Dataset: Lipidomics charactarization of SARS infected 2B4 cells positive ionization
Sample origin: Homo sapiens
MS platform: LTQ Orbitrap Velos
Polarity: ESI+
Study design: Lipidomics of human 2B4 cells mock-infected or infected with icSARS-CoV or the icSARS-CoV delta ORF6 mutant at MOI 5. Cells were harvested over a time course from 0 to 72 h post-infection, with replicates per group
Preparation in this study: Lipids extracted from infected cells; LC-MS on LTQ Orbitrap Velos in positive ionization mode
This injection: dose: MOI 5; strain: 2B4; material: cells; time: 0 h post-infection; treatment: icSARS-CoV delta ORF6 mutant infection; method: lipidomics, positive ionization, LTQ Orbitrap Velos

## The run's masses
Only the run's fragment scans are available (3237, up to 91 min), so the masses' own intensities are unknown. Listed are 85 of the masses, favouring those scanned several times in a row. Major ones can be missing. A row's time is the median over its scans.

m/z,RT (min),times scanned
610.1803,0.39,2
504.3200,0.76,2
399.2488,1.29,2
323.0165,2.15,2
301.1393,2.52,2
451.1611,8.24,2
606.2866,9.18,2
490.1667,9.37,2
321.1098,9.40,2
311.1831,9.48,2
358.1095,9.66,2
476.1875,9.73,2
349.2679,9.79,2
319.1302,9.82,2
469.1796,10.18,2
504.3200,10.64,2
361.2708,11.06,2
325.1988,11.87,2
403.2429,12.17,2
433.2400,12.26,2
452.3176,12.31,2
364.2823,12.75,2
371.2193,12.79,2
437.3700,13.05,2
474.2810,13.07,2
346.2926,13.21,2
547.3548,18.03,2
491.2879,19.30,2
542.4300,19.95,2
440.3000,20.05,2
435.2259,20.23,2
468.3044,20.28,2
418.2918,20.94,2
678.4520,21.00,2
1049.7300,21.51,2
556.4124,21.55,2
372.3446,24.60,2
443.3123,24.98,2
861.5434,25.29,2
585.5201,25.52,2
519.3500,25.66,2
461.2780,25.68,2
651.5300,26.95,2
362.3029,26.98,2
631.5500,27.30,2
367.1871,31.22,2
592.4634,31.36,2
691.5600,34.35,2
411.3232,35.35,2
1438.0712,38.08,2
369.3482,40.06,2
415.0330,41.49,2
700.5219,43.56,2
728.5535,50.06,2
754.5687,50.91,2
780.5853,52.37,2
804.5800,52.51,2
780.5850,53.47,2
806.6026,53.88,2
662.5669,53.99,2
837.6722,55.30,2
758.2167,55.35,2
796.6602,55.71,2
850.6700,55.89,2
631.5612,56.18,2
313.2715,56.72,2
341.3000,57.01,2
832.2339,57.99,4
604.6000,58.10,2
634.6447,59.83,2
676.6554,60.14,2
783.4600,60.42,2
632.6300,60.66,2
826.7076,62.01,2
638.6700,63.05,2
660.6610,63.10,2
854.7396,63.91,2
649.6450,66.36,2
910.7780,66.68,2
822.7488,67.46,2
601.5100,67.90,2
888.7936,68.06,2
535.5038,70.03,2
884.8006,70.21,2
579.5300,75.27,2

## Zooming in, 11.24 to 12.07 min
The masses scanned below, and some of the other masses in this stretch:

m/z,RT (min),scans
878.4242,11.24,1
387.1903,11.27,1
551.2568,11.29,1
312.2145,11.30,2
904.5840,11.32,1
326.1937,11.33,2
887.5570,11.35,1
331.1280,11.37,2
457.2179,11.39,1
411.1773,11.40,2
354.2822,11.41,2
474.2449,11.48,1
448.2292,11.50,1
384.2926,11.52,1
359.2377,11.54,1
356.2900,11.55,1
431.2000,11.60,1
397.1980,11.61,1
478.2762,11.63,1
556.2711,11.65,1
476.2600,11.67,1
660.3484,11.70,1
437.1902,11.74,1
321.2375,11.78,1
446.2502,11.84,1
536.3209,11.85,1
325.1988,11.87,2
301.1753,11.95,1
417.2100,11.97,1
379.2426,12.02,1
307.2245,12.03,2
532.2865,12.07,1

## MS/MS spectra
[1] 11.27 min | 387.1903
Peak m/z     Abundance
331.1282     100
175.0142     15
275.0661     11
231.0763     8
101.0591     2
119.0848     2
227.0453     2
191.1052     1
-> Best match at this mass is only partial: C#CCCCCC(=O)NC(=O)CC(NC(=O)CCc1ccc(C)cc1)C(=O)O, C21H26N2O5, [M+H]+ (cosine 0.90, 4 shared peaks). Candidate ion formulas, none certain: C19H32O6P+ 0.55; C24H28NaO3+ 0.09. If right, neutral C19H31O6P, [M+H]+. Under C19H32O6P+: fragments: 331.1282 C15H24O6P+, 275.0661 C11H16O6P+, 231.0763 C10H16O4P+, 175.0142 C6H8O4P+. Mass differences fit C4H8 to 331.1282.

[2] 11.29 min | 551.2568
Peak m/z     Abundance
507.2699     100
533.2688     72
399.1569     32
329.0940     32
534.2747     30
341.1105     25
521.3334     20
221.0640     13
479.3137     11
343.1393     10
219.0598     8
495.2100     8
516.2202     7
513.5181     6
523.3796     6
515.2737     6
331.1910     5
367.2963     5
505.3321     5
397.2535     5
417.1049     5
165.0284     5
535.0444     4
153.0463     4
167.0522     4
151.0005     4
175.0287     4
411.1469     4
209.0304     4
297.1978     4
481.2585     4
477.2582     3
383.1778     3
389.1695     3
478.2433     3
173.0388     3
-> Tentative composition C30H40NaO8+.

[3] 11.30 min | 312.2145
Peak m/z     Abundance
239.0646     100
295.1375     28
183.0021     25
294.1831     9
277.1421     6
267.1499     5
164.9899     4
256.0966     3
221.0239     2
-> The ion is C17H30NO4+. This scan alone may not settle the call. Some main peaks are unassigned, so the spectrum may be mixed.

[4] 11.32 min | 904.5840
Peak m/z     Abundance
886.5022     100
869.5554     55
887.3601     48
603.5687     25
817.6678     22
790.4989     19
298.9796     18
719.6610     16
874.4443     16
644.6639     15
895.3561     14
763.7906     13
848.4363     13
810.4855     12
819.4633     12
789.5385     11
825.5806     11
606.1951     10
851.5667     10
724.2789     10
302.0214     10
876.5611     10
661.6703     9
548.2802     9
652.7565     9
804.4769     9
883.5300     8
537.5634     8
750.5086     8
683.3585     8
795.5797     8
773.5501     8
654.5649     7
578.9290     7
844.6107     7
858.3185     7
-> Tentative composition C47H87NO13P+.

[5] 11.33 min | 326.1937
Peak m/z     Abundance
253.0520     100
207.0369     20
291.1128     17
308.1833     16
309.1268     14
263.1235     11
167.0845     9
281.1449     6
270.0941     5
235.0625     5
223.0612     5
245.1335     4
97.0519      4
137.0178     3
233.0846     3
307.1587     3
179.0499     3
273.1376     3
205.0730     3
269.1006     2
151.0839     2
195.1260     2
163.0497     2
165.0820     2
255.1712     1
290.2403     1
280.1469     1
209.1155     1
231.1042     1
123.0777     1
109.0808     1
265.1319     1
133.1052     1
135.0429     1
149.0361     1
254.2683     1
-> The ion is C17H28NO5+. This scan alone may not settle the call. Some main peaks are unassigned, so the spectrum may be mixed.

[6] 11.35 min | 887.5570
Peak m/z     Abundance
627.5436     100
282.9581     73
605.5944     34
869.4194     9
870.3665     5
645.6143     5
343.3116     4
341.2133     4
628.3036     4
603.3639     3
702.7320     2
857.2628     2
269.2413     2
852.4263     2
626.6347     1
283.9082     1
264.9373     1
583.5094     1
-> Tentative composition C47H84O13P+. This scan alone may not settle the call.

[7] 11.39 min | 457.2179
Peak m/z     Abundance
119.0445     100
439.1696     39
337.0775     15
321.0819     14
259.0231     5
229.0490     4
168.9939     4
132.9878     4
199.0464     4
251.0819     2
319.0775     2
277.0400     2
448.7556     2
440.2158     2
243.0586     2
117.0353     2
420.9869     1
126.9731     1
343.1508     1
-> Tentative composition C26H33O7+. Another ion of the same compound would help confirm this. Some main peaks are unassigned, so the spectrum may be mixed.

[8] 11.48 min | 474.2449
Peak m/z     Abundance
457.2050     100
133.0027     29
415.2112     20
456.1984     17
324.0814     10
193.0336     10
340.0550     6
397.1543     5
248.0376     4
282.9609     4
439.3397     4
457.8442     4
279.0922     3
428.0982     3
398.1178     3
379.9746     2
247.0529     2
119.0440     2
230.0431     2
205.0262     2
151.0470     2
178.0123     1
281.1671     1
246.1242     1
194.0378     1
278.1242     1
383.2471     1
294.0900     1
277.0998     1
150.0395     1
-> Tentative composition C26H36NO7+. This scan alone may not settle the call.

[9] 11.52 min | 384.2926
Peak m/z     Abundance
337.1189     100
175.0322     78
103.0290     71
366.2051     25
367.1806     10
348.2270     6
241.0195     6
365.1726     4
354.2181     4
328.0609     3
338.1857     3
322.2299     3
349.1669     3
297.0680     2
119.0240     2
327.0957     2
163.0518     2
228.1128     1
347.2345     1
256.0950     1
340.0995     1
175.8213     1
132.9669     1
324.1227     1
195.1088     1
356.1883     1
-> The ion is C18H42NO7+. This scan alone may not settle the call. Some main peaks are unassigned, so the spectrum may be mixed.

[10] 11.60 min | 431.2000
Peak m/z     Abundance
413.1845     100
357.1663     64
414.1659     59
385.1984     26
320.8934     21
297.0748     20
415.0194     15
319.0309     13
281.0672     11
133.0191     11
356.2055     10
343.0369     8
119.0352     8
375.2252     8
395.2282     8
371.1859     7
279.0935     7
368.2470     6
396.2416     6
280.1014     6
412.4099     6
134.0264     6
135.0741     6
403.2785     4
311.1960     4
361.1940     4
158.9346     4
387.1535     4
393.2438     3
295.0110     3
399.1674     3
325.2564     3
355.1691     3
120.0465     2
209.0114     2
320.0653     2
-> Tentative composition C22H32NaO7+.

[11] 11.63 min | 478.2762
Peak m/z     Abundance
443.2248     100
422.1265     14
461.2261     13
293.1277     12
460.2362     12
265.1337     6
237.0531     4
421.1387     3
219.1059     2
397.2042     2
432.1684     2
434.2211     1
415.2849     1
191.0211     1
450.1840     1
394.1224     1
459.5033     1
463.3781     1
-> The ion is C26H40NO7+. This scan alone may not settle the call. Some main peaks are unassigned, so the spectrum may be mixed.

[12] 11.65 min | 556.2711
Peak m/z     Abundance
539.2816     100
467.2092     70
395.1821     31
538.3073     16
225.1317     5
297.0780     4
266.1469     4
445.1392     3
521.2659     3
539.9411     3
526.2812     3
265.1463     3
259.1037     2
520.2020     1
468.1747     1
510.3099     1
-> Tentative composition C27H42NO11+. This scan alone may not settle the call. Some main peaks are unassigned, so the spectrum may be mixed.

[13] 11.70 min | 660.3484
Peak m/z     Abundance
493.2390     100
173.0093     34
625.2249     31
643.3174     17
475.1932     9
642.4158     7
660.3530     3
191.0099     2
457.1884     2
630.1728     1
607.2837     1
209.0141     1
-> The ion is C39H50NO8+. This scan alone may not settle the call. Some main peaks are unassigned, so the spectrum may be mixed.

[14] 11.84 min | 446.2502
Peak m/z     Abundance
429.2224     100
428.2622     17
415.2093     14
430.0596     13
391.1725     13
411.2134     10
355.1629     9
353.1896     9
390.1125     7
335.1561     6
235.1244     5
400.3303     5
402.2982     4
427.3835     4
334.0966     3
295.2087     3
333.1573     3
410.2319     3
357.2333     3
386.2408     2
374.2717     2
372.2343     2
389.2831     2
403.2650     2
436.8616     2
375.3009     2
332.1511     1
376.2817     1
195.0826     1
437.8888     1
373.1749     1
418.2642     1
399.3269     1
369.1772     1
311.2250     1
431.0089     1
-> C25H36NO6+; most likely C25H32O6 as [M+NH4]+. No structure assigned.

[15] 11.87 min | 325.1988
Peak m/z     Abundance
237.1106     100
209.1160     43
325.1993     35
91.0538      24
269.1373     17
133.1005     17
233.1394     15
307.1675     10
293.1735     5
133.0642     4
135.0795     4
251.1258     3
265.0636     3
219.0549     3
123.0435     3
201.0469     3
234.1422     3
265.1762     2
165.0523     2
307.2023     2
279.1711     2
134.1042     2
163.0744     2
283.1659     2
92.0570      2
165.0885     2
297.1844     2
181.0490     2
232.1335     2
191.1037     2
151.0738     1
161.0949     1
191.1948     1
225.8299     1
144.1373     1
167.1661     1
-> Tentative composition C18H29O5+. This scan alone may not settle the call.
Fragment ions:
- 91.0538: C7H7+
- 133.0642: C9H9O+ (loss of C9H20O4)
- 133.1005: C10H13+ (loss of C8H16O5)
- 135.0795: C9H11O+ (loss of C9H18O4)
- 209.1160: C12H17O3+ (loss of C6H12O2)
- 237.1106: C13H17O4+ (loss of C5H12O)
- 269.1373: C14H21O5+ (loss of C4H8)
- 293.1735: C17H25O4+ (loss of CH4O)
- 325.1993: precursor

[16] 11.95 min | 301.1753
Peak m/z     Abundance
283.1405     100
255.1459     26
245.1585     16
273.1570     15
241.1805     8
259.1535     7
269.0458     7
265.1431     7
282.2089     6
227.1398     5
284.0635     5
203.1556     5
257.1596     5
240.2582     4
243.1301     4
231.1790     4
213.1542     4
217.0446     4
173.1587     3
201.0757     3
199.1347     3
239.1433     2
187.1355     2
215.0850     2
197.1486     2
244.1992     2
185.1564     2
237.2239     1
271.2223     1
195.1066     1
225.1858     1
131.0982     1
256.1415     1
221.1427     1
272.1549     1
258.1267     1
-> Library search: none. No formula scored well.

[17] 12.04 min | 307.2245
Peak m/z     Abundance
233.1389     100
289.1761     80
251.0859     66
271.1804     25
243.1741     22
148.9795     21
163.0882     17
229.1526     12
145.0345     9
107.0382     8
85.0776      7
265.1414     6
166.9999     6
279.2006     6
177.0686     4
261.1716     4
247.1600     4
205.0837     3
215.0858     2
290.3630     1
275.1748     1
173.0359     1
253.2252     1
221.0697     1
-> The ion is C19H31O3+. This scan alone may not settle the call. Some main peaks are unassigned, so the spectrum may be mixed.

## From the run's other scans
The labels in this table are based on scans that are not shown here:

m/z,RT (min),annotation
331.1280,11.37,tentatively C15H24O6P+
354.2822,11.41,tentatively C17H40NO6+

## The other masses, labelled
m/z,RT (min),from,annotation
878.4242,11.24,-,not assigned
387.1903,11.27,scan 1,not assigned
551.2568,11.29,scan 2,tentatively C30H40NaO8+
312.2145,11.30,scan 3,probably C17H30NO4+ (the spectrum may be mixed)
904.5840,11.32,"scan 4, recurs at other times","tentatively C47H87NO13P+ (perhaps background, or a peak's tail)"
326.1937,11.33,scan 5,probably C17H28NO5+ (the spectrum may be mixed)
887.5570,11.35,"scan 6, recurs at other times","tentatively C47H84O13P+ (perhaps background, or a peak's tail)"
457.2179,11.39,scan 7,tentatively C26H33O7+ (the spectrum may be mixed)
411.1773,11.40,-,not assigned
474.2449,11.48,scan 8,tentatively C26H36NO7+
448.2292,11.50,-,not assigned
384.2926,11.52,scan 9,probably C18H42NO7+ (the spectrum may be mixed)
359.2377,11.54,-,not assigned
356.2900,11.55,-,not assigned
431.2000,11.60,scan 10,tentatively C22H32NaO7+
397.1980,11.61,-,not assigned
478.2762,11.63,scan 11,probably C26H40NO7+ (the spectrum may be mixed)
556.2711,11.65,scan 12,tentatively C27H42NO11+ (the spectrum may be mixed)
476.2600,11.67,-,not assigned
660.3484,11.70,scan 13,probably C39H50NO8+ (the spectrum may be mixed)
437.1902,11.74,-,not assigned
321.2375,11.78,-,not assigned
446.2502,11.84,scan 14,probably C25H32O6 [M+NH4]+
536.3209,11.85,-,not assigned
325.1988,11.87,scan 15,tentatively C18H29O5+
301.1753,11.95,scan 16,not assigned
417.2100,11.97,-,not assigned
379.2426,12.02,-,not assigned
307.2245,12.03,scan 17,probably C19H31O3+ (the spectrum may be mixed)
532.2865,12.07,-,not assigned